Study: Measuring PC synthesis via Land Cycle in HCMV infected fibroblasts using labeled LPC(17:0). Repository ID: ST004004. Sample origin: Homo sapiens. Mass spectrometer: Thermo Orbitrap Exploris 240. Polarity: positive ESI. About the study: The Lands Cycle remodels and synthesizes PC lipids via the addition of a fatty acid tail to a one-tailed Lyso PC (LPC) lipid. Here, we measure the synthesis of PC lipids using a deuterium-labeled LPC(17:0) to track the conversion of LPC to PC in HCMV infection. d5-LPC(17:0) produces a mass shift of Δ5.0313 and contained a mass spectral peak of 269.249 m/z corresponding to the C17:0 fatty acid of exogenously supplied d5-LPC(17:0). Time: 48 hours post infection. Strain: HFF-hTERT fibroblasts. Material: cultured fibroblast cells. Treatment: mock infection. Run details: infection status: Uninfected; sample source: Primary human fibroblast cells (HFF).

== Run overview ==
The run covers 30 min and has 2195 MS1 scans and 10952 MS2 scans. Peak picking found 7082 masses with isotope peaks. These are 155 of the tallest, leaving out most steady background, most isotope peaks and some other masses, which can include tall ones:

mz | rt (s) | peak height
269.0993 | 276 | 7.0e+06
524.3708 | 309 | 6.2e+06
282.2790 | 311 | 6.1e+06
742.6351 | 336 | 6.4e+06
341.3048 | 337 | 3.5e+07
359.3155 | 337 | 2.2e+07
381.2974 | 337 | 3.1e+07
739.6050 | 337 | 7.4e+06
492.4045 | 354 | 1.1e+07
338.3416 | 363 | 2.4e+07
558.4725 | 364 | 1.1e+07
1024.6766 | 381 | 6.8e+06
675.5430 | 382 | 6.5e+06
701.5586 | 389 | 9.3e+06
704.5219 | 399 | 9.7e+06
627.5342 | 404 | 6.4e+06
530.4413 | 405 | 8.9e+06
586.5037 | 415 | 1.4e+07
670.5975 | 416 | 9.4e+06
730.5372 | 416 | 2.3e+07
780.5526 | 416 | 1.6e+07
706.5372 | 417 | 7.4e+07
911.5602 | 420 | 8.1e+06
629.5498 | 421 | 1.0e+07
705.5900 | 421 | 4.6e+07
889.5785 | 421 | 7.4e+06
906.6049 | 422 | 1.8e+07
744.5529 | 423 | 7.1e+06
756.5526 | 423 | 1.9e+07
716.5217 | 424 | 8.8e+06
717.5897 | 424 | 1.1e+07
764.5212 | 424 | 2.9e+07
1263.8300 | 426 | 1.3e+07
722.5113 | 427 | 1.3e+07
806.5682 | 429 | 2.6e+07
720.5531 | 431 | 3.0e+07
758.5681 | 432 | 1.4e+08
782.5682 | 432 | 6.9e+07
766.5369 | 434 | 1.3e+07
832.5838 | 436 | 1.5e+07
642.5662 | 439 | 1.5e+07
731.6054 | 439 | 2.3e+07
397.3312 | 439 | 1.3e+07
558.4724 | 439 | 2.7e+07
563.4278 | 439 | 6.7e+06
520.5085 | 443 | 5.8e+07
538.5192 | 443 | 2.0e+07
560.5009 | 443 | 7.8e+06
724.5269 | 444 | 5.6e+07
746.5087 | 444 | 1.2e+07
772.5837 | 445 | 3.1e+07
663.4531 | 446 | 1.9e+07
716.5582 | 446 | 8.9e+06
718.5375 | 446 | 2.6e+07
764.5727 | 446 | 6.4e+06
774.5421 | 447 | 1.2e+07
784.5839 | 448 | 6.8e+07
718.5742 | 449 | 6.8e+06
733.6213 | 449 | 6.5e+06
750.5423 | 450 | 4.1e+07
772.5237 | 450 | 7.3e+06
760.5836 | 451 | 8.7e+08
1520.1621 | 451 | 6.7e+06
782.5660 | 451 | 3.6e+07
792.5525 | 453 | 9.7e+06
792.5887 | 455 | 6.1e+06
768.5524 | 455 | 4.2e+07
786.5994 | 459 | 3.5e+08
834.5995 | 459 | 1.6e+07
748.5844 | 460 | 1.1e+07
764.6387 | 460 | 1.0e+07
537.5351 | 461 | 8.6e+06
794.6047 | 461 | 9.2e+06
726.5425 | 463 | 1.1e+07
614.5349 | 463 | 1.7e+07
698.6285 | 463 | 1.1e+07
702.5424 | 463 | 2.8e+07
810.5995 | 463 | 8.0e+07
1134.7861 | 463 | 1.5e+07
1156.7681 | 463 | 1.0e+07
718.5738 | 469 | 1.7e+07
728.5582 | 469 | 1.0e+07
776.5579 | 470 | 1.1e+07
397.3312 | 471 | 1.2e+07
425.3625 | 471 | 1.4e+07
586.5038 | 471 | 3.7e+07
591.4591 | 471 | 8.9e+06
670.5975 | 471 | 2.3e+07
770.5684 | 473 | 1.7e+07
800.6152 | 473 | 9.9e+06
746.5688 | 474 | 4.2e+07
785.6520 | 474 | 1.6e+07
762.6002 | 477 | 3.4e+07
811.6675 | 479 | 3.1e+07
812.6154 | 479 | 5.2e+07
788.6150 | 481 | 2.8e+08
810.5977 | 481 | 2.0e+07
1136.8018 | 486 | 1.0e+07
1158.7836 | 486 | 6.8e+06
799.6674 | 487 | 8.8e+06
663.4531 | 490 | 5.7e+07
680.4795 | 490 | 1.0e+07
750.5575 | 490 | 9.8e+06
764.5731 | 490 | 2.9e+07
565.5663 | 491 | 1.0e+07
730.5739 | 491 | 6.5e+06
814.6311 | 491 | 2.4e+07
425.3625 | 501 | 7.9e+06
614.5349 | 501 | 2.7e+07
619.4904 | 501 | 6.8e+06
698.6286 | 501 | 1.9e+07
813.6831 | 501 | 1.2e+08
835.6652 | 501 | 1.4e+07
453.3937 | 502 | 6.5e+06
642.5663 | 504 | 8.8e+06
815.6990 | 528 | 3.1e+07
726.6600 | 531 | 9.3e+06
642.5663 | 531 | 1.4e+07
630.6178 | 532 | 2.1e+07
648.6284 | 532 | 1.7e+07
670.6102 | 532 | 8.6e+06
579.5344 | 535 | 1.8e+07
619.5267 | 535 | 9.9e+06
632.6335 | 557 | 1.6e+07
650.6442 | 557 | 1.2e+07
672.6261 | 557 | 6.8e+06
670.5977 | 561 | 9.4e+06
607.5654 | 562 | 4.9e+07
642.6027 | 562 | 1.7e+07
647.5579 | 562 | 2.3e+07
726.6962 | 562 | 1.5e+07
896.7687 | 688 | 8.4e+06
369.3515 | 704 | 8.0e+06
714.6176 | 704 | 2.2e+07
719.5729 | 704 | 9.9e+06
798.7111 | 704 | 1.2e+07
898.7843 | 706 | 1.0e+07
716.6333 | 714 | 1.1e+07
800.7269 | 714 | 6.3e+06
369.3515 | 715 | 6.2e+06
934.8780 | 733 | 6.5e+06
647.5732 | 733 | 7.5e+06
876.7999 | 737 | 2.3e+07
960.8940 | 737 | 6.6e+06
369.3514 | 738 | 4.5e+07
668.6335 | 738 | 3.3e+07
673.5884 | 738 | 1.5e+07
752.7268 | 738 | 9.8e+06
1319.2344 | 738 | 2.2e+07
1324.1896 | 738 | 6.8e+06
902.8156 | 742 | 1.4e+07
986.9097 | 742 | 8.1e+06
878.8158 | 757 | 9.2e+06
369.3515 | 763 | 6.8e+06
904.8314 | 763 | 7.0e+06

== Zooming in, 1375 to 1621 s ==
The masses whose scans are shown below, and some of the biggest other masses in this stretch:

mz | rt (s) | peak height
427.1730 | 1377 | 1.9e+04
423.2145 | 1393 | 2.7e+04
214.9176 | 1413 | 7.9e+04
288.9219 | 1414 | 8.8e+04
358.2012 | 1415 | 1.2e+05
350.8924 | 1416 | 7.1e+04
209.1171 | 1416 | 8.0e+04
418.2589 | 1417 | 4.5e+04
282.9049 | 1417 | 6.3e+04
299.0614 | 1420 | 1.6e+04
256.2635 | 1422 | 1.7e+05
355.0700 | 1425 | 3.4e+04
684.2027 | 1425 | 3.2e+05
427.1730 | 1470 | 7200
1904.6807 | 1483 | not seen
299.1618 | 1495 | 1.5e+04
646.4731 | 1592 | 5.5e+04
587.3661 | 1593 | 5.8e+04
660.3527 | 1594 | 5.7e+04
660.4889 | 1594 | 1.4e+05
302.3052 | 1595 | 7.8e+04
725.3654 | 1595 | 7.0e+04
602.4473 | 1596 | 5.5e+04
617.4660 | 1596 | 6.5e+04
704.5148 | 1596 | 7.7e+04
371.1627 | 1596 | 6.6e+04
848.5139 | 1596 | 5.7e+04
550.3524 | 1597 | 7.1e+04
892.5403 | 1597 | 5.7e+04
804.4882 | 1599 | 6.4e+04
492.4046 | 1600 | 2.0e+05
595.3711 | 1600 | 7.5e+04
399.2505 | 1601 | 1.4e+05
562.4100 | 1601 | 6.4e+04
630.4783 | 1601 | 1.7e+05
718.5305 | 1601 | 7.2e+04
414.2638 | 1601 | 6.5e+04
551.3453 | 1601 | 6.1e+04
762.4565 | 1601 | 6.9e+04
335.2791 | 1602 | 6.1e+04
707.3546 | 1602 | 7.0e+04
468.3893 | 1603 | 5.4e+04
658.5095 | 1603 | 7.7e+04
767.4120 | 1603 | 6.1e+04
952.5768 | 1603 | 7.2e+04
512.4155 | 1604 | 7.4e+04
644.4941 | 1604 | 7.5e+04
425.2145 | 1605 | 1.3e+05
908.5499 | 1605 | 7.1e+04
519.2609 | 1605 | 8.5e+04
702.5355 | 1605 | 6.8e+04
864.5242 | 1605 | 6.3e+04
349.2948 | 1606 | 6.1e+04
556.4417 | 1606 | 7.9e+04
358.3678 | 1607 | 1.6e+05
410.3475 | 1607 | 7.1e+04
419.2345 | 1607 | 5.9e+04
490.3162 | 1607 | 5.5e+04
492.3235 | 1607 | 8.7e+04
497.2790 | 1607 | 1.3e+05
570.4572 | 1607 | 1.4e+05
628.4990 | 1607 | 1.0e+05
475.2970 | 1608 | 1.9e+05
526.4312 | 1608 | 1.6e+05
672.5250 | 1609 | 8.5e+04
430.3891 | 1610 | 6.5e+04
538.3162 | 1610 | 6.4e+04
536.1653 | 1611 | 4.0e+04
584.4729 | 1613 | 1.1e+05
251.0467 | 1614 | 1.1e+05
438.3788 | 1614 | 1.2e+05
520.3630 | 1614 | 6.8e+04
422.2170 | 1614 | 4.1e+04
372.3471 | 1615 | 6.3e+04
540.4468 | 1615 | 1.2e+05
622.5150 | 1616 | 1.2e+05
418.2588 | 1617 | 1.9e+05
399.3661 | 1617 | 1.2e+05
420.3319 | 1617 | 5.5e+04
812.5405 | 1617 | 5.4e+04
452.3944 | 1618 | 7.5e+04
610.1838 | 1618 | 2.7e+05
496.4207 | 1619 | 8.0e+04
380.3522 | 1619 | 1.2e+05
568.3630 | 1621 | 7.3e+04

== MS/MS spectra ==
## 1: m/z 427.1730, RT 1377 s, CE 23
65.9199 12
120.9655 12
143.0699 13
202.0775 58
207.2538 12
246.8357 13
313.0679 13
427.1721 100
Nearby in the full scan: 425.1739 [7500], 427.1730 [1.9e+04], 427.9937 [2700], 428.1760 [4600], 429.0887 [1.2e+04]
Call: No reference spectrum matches. Tentative formulas, best first: C17H32O10P+, score 0.12.

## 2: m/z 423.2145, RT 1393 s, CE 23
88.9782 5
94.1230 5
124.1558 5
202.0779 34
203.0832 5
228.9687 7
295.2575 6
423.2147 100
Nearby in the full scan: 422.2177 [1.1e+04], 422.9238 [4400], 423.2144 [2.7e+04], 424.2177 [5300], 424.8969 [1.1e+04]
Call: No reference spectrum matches. Tentative formulas, best first: C19H36O8P+, score 0.23.

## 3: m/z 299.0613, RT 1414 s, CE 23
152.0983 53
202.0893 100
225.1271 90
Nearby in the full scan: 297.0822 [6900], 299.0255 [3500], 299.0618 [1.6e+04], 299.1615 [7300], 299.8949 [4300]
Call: Best ion formula, uncertain: C12H16N2O3PS+.

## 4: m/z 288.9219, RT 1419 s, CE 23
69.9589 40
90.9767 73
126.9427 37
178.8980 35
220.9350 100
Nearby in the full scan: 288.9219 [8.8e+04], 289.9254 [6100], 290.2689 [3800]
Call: Reads as inorganic or metal-containing ion. (p = 0.65)

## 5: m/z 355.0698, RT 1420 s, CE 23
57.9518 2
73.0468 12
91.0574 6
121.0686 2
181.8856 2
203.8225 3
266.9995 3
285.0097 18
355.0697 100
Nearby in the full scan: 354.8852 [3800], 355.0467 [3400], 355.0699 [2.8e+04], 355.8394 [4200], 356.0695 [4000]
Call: Reads as siloxane background ion. (p = 0.95)

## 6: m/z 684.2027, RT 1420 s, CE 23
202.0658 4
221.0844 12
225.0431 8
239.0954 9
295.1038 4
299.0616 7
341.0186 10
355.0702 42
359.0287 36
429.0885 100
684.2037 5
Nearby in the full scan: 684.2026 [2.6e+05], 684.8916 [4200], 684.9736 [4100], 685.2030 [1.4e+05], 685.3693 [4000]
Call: Reads as siloxane background ion. (p = 0.95)

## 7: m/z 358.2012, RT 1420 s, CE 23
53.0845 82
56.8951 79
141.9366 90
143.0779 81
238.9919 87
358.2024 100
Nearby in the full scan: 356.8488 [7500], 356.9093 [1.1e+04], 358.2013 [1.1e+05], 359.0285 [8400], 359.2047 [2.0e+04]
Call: Best ion formula, uncertain: C21H28NO4+. A better scan would help confirm this. Some main peaks are unassigned, so the spectrum may be mixed.

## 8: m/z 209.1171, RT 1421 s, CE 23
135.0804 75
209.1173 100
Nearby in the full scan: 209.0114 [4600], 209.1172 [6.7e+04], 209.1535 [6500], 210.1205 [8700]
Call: The ion is C12H17O3+. A better scan would help confirm this. (p = 0.96).
Assigned peaks: 135.0804 C9H11O+ (loss of C3H6O2); 209.1173 C12H17O3+ precursor

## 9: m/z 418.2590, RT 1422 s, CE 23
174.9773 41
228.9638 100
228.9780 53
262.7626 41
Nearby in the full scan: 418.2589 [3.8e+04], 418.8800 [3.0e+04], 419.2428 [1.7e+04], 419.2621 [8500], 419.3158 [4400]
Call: Best ion formula, uncertain: C24H36NO5+. A better scan would help confirm this. Some main peaks are unassigned, so the spectrum may be mixed.

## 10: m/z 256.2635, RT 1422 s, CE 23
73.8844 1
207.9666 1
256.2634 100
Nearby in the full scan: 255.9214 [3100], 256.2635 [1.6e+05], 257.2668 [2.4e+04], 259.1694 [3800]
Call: Best ion formula, uncertain: C16H34NO+. This ion alone may not settle the call.

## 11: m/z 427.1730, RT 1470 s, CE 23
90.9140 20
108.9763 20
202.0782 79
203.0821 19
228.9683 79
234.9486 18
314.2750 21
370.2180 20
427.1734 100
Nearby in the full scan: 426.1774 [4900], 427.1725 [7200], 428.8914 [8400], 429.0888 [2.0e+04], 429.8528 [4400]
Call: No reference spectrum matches. Tentative formulas, best first: C17H32O10P+, score 0.13.

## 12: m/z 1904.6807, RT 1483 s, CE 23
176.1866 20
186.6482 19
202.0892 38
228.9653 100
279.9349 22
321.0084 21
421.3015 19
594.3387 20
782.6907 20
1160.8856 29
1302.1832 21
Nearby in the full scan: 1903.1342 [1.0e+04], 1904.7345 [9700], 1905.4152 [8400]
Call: Best ion formula, uncertain: C122H224NaO12+. Some main peaks are unassigned, so the spectrum may be mixed.

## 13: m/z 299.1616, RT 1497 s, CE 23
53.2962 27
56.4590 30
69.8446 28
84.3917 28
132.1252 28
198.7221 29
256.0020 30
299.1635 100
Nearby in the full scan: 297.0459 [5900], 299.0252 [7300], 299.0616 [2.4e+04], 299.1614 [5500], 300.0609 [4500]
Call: Best ion formula, uncertain: C17H24NaO3+. This ion alone may not settle the call. Some main peaks are unassigned, so the spectrum may be mixed. The spectrum may be mixed.

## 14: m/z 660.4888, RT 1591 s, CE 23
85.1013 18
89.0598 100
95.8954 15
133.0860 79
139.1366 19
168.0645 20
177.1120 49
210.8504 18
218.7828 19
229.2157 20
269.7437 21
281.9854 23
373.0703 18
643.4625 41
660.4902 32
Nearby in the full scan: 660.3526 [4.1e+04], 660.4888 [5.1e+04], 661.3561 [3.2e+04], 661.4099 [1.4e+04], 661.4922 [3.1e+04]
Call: The ion is C32H70NO12+. (p = 0.99). Likely class: Organooxygen compounds.
Assigned peaks: 85.1013 C6H13+; 89.0598 C4H9O2+; 133.0860 C6H13O3+; 168.0645 C8H10NO3+; 177.1120 C8H17O4+; 229.2157 C14H29O2+; 643.4625 C32H67O12+ (loss of NH3); 660.4902 C32H70NO12+ precursor

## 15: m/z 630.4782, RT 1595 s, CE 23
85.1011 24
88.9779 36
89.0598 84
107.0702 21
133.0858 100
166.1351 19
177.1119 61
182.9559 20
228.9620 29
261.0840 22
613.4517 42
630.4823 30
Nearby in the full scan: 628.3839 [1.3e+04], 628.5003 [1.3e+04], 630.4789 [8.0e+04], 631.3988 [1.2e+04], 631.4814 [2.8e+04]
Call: Likely formula C31H64O11 ([M+NH4]+, ion C31H68NO11+). (p = 0.92). Likely class: Organooxygen compounds.
Assigned peaks: 85.1011 C6H13+; 89.0598 C4H9O2+; 107.0702 C4H11O3+; 133.0858 C6H13O3+; 177.1119 C8H17O4+; 613.4517 C31H65O11+ (loss of NH3); 630.4823 C31H68NO11+ precursor
Chance of each structure for C31H64O11 [M+NH4]+: 0.51 CCCCCCCCCCCOCCOCCOCCOCCOCCOCCOCCOCCOCCOCCO; 0.49 not listed

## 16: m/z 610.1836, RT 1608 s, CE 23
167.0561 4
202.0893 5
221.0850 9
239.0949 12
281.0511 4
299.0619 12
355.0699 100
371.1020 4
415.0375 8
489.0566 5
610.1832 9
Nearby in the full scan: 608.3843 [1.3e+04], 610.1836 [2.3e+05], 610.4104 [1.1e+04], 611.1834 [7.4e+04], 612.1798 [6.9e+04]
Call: Reads as siloxane background ion. (p = 0.95)

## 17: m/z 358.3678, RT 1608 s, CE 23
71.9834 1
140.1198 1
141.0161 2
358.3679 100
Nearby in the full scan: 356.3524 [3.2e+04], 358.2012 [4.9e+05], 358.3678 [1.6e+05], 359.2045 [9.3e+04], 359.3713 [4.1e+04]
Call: Best ion formula, uncertain: C22H48NO2+. The spectrum may be mixed.

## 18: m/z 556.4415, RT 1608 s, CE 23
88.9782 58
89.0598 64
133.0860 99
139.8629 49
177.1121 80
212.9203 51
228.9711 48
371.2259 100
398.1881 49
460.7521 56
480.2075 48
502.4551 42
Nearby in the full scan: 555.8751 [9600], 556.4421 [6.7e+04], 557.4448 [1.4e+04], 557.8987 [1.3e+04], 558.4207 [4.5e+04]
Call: The ion is C28H62NO9+. Some main peaks are unassigned, so the spectrum may be mixed.

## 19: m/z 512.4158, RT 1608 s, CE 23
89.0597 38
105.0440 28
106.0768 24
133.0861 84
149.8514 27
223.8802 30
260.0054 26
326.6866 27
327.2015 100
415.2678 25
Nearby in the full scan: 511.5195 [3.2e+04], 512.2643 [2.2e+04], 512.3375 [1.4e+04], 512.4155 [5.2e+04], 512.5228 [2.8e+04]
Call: Likely formula C26H54O8 ([M+NH4]+, ion C26H58NO8+). (p = 0.74) The spectrum may be mixed.
Assigned peaks: 89.0597 C4H9O2+; 106.0768 C8H10+•; 133.0861 C6H13O3+; 327.2015 C14H31O8+
Chance of each structure for C26H54O8 [M+NH4]+: 0.46 Dodecylheptaglycol, CCCCCCCCCCCCOCCOCCOCCOCCOCCOCCOCCO; 0.03 CCCCCCOCCOCCOCCOCCOCCOCCOCCOCCCCCC; 0.51 not listed

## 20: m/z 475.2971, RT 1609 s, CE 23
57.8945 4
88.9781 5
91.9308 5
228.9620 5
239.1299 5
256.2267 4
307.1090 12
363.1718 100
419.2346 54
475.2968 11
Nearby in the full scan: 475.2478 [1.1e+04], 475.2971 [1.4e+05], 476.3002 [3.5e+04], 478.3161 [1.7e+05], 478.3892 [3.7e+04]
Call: [M+H]+ of C28H43O4P; best candidate, uncertain: bis(2,4-ditert-butylphenyl) hydrogen phosphate, CC(C)(C)c1ccc(OP(=O)(O)Oc2ccc(C(C)(C)C)cc2C(C)(C)C)c(C(C)(C)C)c1. (p = 0.55). Likely class: Organic phosphoric acids and derivatives.
Assigned peaks: 307.1090 C16H20O4P+; 363.1718 C20H28O4P+; 419.2346 C24H36O4P+ (loss of C4H8); 475.2968 C28H44O4P+ precursor
Chance of each structure for C28H43O4P [M+H]+: 0.55 bis(2,4-ditert-butylphenyl) hydrogen phosphate, CC(C)(C)c1ccc(OP(=O)(O)Oc2ccc(C(C)(C)C)cc2C(C)(C)C)c(C(C)(C)C)c1; 0.45 not listed

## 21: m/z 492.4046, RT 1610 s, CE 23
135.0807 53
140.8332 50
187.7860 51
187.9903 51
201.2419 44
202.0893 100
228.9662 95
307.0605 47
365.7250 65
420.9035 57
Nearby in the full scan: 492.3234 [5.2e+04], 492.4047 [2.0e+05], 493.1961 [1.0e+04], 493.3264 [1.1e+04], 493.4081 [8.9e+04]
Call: Best ion formula, uncertain: C30H54NO4+. A better scan would help confirm this. Some main peaks are unassigned, so the spectrum may be mixed.

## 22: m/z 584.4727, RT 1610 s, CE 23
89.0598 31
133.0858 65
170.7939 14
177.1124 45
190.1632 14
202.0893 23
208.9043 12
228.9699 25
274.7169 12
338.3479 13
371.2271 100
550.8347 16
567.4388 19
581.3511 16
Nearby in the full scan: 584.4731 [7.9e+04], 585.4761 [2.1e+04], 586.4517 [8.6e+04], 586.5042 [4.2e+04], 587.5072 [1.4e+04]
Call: Tentatively CCCCCCCCCCCCCCOCCOCCOCCOCCOCCOCCOCCOCCO or a related isomer (C30H62O9, [M+NH4]+). (p = 0.55). Likely class: Organooxygen compounds. A better scan would help confirm this.
Assigned peaks: 89.0598 C4H9O2+; 133.0858 C6H13O3+; 177.1124 C8H17O4+; 371.2271 C16H35O9+

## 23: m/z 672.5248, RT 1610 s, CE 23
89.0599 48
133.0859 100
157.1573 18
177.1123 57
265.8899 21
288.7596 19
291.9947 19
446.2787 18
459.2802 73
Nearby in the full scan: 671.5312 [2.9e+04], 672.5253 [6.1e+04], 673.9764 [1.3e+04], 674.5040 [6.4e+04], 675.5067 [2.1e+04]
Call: Likely formula C34H70O11 ([M+NH4]+, ion C34H74NO11+). (p = 0.78). Likely class: Organooxygen compounds.
Assigned peaks: 89.0599 C4H9O2+; 133.0859 C6H13O3+; 177.1123 C8H17O4+; 459.2802 C20H43O11+
Chance of each structure for C34H70O11 [M+NH4]+: 0.49 CCCCCCCCCCCCCCOCCOCCOCCOCCOCCOCCOCCOCCOCCOCCO; 0.51 not listed

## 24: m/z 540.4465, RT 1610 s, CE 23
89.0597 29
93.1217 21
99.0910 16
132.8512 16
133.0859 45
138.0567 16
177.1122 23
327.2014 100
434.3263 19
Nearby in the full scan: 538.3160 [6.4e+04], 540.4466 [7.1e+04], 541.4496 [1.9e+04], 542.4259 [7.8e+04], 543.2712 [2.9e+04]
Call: Tentatively CCCCCCCCCCCCCCOCCOCCOCCOCCOCCOCCOCCO or a related isomer (C28H58O8, [M+NH4]+). (p = 0.51). Likely class: Organooxygen compounds.
Assigned peaks: 327.2014 C14H31O8+
Chance of each structure for C28H58O8 [M+NH4]+: 0.44 CCCCCCCCCCCCCCOCCOCCOCCOCCOCCOCCOCCO; 0.56 not listed

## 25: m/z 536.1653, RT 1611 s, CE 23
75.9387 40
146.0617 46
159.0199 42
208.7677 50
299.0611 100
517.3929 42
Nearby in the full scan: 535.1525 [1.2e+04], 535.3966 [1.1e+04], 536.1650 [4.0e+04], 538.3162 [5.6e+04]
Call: Reads as siloxane background ion. A better scan would help confirm this. (p = 0.93)

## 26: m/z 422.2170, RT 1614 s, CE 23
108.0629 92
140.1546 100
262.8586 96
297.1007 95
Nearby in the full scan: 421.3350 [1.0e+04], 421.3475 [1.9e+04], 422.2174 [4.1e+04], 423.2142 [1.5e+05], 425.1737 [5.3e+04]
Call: Best ion formula, uncertain: C22H32NO7+. This ion alone may not settle the call. Some main peaks are unassigned, so the spectrum may be mixed.

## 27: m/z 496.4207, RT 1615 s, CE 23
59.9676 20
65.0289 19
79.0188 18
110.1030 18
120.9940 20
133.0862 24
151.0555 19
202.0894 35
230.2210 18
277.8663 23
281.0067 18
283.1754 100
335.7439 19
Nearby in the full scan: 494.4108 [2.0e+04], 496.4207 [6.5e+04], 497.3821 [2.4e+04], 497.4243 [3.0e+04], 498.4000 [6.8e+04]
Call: Tentatively 3,6,9,12,15,18-Hexaoxadotriacontan-1-ol, CCCCCCCCCCCCCCOCCOCCOCCOCCOCCOCCO or a related isomer (C26H54O7, [M+NH4]+). Some main peaks are unassigned, so the spectrum may be mixed.

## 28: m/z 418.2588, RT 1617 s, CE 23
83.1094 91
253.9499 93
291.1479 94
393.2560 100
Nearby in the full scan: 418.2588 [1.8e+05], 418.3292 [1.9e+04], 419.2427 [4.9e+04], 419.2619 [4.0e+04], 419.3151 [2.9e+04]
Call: Best ion formula, uncertain: C24H36NO5+. A better scan would help confirm this.

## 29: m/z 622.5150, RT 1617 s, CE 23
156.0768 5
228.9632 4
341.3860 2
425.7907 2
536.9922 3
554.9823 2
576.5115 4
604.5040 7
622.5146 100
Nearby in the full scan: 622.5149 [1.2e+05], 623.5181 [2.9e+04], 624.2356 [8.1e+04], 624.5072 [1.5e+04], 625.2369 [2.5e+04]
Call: Reads as inorganic or metal-containing ion. (p = 0.65)

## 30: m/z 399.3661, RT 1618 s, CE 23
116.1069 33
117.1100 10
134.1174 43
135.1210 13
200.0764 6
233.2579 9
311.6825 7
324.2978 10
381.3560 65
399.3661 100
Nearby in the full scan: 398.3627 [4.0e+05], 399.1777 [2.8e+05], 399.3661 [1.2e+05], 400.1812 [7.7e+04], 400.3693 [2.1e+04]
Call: The ion is C24H48NO3+. The selected precursor is its M+1 isotope peak. The spectrum may be mixed.

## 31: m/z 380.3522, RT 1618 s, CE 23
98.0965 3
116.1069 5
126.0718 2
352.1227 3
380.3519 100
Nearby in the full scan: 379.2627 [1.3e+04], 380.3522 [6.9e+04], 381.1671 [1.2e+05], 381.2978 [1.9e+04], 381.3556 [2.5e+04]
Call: Best ion formula, uncertain: C24H46NO2+. (p = 0.84).
Assigned peaks: 98.0965 C6H12N+; 116.1069 C6H14NO+; 380.3519 C24H46NO2+ precursor
Chance of each structure for C24H45NO2 [M+H]+: 0.16 (1-methylpiperidin-4-yl) (Z)-octadec-9-enoate, CCCCCCCCC=CCCCCCCCC(=O)OC1CCN(C)CC1; 0.04 N-[(3S)-2-methyl-4-oxopentan-3-yl]octadec-9-enamide, CCCCCCCCC=CCCCCCCCC(=O)NC(C(C)=O)C(C)C; 0.03 [(3S)-1-methylpyrrolidin-3-yl]methyl (Z)-octadec-9-enoate, CCCCCCCCC=CCCCCCCCC(=O)OCC1CCN(C)C1; 0.77 not listed

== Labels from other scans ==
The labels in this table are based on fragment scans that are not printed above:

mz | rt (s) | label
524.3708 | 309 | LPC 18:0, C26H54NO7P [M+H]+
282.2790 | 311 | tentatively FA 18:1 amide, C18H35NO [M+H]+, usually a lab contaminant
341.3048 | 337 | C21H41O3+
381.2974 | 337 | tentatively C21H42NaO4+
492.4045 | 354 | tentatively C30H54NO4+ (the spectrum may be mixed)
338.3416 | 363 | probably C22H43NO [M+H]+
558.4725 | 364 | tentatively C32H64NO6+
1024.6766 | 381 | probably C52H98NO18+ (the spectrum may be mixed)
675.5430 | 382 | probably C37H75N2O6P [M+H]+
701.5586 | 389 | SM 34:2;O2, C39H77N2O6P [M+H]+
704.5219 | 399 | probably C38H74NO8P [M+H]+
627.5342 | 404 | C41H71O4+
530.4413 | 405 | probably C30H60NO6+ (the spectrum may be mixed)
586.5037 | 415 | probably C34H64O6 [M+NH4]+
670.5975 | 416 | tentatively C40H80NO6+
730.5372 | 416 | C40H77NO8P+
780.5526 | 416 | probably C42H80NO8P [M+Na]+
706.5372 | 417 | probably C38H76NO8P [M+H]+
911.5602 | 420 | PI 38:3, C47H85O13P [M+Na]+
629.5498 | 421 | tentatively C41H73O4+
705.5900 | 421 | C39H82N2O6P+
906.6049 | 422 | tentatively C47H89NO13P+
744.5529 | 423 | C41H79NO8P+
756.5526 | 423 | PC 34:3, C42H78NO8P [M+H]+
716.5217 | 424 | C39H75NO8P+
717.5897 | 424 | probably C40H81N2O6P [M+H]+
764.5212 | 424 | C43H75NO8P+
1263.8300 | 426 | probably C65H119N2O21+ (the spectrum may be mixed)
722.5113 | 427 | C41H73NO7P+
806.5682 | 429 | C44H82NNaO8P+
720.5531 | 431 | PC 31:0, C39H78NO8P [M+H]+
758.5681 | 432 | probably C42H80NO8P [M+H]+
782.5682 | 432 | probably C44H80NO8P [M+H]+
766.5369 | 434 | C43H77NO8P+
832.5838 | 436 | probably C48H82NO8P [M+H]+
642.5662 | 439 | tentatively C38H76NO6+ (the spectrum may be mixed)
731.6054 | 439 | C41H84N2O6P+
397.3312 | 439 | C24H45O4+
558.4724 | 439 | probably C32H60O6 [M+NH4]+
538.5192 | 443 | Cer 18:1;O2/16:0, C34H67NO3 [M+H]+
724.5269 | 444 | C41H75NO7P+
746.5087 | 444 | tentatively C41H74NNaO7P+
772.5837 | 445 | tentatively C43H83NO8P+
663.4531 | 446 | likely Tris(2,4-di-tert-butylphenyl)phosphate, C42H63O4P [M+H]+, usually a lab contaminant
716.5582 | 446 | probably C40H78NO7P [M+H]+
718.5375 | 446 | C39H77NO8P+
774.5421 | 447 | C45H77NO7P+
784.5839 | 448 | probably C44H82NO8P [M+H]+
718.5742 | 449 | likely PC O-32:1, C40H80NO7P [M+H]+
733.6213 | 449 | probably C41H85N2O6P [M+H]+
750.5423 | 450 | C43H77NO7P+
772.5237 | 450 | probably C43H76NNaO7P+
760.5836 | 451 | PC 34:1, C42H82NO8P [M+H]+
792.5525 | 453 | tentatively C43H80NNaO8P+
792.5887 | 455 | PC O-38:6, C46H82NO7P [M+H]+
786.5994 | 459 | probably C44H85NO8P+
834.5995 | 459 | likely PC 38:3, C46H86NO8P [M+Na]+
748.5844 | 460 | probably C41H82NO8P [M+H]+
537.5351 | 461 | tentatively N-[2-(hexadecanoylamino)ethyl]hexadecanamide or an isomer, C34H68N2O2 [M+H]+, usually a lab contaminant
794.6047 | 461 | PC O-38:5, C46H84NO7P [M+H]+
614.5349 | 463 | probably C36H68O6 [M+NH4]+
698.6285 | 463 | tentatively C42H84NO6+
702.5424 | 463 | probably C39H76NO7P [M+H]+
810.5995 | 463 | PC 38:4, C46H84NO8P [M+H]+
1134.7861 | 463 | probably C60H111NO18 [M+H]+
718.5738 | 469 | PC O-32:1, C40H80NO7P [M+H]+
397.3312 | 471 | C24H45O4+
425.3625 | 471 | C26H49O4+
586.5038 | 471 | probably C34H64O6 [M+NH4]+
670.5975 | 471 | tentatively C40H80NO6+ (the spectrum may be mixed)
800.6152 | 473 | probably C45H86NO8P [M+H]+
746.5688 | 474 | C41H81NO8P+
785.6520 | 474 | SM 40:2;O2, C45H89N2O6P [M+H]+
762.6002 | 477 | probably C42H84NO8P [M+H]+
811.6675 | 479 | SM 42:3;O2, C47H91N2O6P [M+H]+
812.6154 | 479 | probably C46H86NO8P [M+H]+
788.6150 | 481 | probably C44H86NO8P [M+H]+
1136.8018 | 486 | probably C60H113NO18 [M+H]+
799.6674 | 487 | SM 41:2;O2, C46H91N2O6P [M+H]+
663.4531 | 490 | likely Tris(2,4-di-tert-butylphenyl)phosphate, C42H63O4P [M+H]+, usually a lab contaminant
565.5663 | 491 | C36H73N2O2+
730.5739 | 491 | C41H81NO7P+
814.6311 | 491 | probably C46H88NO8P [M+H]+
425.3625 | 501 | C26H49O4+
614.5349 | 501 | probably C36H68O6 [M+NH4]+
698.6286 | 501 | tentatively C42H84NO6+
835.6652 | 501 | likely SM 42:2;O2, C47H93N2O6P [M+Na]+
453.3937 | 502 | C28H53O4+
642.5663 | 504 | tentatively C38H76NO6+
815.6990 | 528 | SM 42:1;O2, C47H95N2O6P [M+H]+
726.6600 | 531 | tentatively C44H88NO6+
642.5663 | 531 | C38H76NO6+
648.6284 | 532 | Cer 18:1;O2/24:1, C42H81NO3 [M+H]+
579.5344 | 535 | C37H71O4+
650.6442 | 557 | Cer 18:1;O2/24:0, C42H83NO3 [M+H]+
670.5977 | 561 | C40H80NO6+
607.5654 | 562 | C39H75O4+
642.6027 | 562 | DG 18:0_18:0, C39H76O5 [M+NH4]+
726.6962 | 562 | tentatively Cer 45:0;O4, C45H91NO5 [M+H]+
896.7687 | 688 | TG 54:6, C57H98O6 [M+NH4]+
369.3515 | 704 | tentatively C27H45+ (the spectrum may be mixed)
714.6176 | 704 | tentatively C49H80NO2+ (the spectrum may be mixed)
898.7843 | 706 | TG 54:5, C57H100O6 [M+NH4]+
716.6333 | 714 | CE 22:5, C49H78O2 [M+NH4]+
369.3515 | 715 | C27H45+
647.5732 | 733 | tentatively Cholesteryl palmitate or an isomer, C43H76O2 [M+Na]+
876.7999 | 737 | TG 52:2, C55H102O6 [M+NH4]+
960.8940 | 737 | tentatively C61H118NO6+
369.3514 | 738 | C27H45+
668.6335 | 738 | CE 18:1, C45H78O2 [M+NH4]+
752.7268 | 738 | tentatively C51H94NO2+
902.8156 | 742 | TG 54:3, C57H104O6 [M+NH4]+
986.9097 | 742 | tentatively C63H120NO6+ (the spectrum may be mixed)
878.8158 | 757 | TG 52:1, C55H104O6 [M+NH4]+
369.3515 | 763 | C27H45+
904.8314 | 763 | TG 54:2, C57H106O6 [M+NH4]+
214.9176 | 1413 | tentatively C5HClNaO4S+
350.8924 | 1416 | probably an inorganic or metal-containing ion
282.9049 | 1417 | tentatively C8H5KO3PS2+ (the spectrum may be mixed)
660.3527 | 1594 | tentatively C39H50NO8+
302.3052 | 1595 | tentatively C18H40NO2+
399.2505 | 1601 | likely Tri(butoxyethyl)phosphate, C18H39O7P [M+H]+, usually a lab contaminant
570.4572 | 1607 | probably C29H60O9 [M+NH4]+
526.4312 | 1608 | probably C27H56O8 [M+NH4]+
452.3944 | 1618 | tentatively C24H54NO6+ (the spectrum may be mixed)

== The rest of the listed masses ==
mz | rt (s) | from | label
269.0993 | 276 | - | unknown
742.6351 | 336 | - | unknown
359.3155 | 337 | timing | probably [M+H]+ of the molecule that gives 381.2974 (tentatively C21H42O4)
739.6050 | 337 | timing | probably [2M+Na]+ of the molecule that gives 381.2974 (tentatively C21H42O4)
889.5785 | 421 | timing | probably [M+H]+ of the molecule that gives 911.5602 (PI 38:3)
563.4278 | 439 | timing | probably [M+Na]+ of the molecule that gives 558.4724 (C32H60O6)
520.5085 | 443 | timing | probably [M+H-H2O]+ of the molecule that gives 538.5192 (Cer 18:1;O2/16:0)
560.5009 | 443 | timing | probably [M+Na]+ of the molecule that gives 538.5192 (Cer 18:1;O2/16:0)
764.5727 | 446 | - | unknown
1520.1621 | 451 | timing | probably [2M+H]+ of the molecule that gives 760.5836 (PC 34:1)
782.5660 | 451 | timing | probably [M+Na]+ of the molecule that gives 760.5836 (PC 34:1)
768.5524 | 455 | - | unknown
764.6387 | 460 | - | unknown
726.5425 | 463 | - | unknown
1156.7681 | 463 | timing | probably [M+Na]+ of the molecule that gives 1134.7861 (C60H111NO18)
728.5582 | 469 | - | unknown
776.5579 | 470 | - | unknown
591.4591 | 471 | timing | probably [M+Na]+ of the molecule that gives 586.5038 (C34H64O6)
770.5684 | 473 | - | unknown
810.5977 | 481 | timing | probably [M+Na]+ of the molecule that gives 788.6150 (C44H86NO8P)
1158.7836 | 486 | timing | probably [M+Na]+ of the molecule that gives 1136.8018 (C60H113NO18)
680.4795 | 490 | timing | probably [M+NH4]+ of the molecule that gives 663.4531 (likely Tris(2,4-di-tert-butylphenyl)phosphate), usually a lab contaminant
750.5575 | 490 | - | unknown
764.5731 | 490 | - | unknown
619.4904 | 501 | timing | probably [M+Na]+ of the molecule that gives 614.5349 (C36H68O6)
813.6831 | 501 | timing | probably [M+H]+ of the molecule that gives 835.6652 (likely SM 42:2;O2)
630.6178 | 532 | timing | probably [M+H-H2O]+ of the molecule that gives 648.6284 (Cer 18:1;O2/24:1)
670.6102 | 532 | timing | probably [M+Na]+ of the molecule that gives 648.6284 (Cer 18:1;O2/24:1)
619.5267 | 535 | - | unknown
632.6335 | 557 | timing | probably [M+H-H2O]+ of the molecule that gives 650.6442 (Cer 18:1;O2/24:0)
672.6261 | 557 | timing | probably [M+Na]+ of the molecule that gives 650.6442 (Cer 18:1;O2/24:0)
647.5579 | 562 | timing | probably [M+Na]+ of the molecule that gives 642.6027 (DG 18:0_18:0)
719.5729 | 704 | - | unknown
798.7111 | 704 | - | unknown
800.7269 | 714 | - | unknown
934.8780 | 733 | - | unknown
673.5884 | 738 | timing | probably [M+Na]+ of the molecule that gives 668.6335 (CE 18:1)
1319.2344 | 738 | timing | probably [2M+NH4]+ of the molecule that gives 668.6335 (CE 18:1)
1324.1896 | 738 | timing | probably [2M+Na]+ of the molecule that gives 668.6335 (CE 18:1)
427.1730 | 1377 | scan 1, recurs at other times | unknown (perhaps background, or a peak's tail)
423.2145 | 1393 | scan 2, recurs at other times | unknown (perhaps background, or a peak's tail)
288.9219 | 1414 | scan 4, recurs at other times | probably an inorganic or metal-containing ion (perhaps background, or a peak's tail)
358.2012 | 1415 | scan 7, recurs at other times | tentatively C21H28NO4+ (the spectrum may be mixed) (perhaps background, or a peak's tail)
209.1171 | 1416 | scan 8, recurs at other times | probably C12H17O3+ (perhaps background, or a peak's tail)
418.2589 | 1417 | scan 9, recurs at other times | tentatively C24H36NO5+ (the spectrum may be mixed) (perhaps background, or a peak's tail)
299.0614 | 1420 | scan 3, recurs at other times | tentatively C12H16N2O3PS+ (perhaps background, or a peak's tail)
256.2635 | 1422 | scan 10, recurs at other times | tentatively C16H34NO+ (perhaps background, or a peak's tail)
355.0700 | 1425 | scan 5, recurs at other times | probably a siloxane background ion (perhaps background, or a peak's tail)
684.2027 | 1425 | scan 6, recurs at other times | probably a siloxane background ion (perhaps background, or a peak's tail)
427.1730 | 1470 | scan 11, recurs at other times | unknown (perhaps background, or a peak's tail)
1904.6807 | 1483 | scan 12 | tentatively C122H224NaO12+ (the spectrum may be mixed) (not in the survey scan, so doubtful)
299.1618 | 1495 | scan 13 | tentatively C17H24NaO3+ (the spectrum may be mixed)
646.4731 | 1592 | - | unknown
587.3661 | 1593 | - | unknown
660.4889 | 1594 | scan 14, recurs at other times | C32H70NO12+ (perhaps background, or a peak's tail)
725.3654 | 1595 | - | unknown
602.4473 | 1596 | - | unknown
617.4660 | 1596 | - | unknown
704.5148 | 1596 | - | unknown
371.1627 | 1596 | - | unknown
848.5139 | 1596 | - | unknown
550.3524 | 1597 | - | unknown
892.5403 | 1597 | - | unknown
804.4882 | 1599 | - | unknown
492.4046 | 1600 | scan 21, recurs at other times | tentatively C30H54NO4+ (the spectrum may be mixed) (perhaps background, or a peak's tail)
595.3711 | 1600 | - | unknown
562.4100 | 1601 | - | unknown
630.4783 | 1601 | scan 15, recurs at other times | probably C31H64O11 [M+NH4]+ (perhaps background, or a peak's tail)
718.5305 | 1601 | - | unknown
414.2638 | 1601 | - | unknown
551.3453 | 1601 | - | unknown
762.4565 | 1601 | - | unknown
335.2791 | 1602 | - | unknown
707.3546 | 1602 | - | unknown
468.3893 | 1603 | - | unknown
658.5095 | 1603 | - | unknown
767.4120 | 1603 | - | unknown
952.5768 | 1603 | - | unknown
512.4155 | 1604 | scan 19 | probably C26H54O8 [M+NH4]+ (the spectrum may be mixed)
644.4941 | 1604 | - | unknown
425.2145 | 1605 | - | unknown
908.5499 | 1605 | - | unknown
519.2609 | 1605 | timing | probably [M+2Na-H]+ of the molecule that gives 475.2970 (C28H43O4P), usually a lab contaminant
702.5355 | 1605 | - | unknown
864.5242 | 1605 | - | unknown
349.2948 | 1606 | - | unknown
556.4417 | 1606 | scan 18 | probably C28H62NO9+ (the spectrum may be mixed)
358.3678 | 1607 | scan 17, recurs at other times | tentatively C22H48NO2+ (the spectrum may be mixed) (perhaps background, or a peak's tail)
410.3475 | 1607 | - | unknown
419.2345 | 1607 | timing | probably an in-source fragment of the molecule that gives 475.2970 (C28H43O4P), usually a lab contaminant
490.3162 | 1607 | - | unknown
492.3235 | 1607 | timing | probably [M+NH4]+ of the molecule that gives 475.2970 (C28H43O4P), usually a lab contaminant
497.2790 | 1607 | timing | probably [M+Na]+ of the molecule that gives 475.2970 (C28H43O4P), usually a lab contaminant
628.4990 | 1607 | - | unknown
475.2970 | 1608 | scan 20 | tentatively bis(2,4-ditert-butylphenyl) hydrogen phosphate, C28H43O4P [M+H]+, usually a lab contaminant
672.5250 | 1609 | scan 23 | probably C34H70O11 [M+NH4]+
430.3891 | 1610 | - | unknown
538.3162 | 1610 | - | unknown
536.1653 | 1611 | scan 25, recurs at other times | probably a siloxane background ion (perhaps background, or a peak's tail)
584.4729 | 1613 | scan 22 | tentatively CCCCCCCCCCCCCCOCCOCCOCCOCCOCCOCCOCCOCCO or an isomer, C30H62O9 [M+NH4]+, usually a lab contaminant
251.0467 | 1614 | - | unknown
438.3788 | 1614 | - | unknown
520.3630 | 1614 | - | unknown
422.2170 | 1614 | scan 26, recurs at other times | tentatively C22H32NO7+ (the spectrum may be mixed) (perhaps background, or a peak's tail)
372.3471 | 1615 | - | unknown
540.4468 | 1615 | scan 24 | tentatively CCCCCCCCCCCCCCOCCOCCOCCOCCOCCOCCOCCO or an isomer, C28H58O8 [M+NH4]+, usually a lab contaminant
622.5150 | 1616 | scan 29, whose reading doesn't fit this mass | unknown
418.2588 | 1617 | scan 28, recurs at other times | tentatively C24H36NO5+ (perhaps background, or a peak's tail)
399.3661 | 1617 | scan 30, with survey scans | probably an isotope peak of 398.3628
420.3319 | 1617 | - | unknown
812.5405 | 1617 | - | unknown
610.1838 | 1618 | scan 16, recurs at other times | probably a siloxane background ion (perhaps background, or a peak's tail)
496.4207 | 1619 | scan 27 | tentatively 3,6,9,12,15,18-Hexaoxadotriacontan-1-ol or an isomer, C26H54O7 [M+NH4]+ (the spectrum may be mixed), usually a lab contaminant
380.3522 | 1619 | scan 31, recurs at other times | tentatively C24H46NO2+ (perhaps background, or a peak's tail)
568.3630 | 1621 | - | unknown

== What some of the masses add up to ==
- At 337 s, 3 masses probably come from one molecule, C21H42O4: 381.2974 [M+Na]+, 359.3155 [M+H]+ and 739.6050 [2M+Na]+.
- At 420 s, 2 masses probably come from one molecule, PI 38:3 (C47H85O13P): 911.5602 [M+Na]+ and 889.5785 [M+H]+.
- At 439 s, 2 masses probably come from one molecule, C32H60O6: 558.4724 [M+NH4]+ and 563.4278 [M+Na]+.
- At 443 s, 3 masses probably come from one molecule, Cer 18:1;O2/16:0 (C34H67NO3): 538.5192 [M+H]+, 560.5009 [M+Na]+ and 520.5085 [M+H-H2O]+.
- At 451 s, 3 masses probably come from one molecule, PC 34:1 (C42H82NO8P): 760.5836 [M+H]+, 782.5660 [M+Na]+ and 1520.1621 [2M+H]+.
- At 463 s, 2 masses probably come from one molecule, C60H111NO18: 1134.7861 [M+H]+ and 1156.7681 [M+Na]+.
- At 471 s, 2 masses probably come from one molecule, C34H64O6: 586.5038 [M+NH4]+ and 591.4591 [M+Na]+.
- At 481 s, 2 masses probably come from one molecule, C44H86NO8P: 788.6150 [M+H]+ and 810.5977 [M+Na]+.
- At 486 s, 2 masses probably come from one molecule, C60H113NO18: 1136.8018 [M+H]+ and 1158.7836 [M+Na]+.
- At 490 s, 2 masses probably come from one molecule, likely Tris(2,4-di-tert-butylphenyl)phosphate (C42H63O4P), usually a lab contaminant: 663.4531 [M+H]+ and 680.4795 [M+NH4]+.
- At 501 s, 2 masses probably come from one molecule, likely SM 42:2;O2 (C47H93N2O6P): 835.6652 [M+Na]+ and 813.6831 [M+H]+.
- At 501 s, 2 masses probably come from one molecule, C36H68O6: 614.5349 [M+NH4]+ and 619.4904 [M+Na]+.
- At 532 s, 3 masses probably come from one molecule, Cer 18:1;O2/24:1 (C42H81NO3): 648.6284 [M+H]+, 670.6102 [M+Na]+ and 630.6178 [M+H-H2O]+.
- At 557 s, 3 masses probably come from one molecule, Cer 18:1;O2/24:0 (C42H83NO3): 650.6442 [M+H]+, 672.6261 [M+Na]+ and 632.6335 [M+H-H2O]+.
- At 562 s, 2 masses probably come from one molecule, DG 18:0_18:0 (C39H76O5): 642.6027 [M+NH4]+ and 647.5579 [M+Na]+.
- At 738 s, 4 masses probably come from one molecule, CE 18:1 (C45H78O2): 668.6335 [M+NH4]+, 673.5884 [M+Na]+, 1324.1896 [2M+Na]+ and 1319.2344 [2M+NH4]+.
- At 1608 s, 5 masses probably come from one molecule, tentatively bis(2,4-ditert-butylphenyl) hydrogen phosphate (C28H43O4P), usually a lab contaminant: 475.2970 [M+H]+, 497.2790 [M+Na]+, 492.3235 [M+NH4]+, 519.2609 [M+2Na-H]+ and 419.2345 fragment.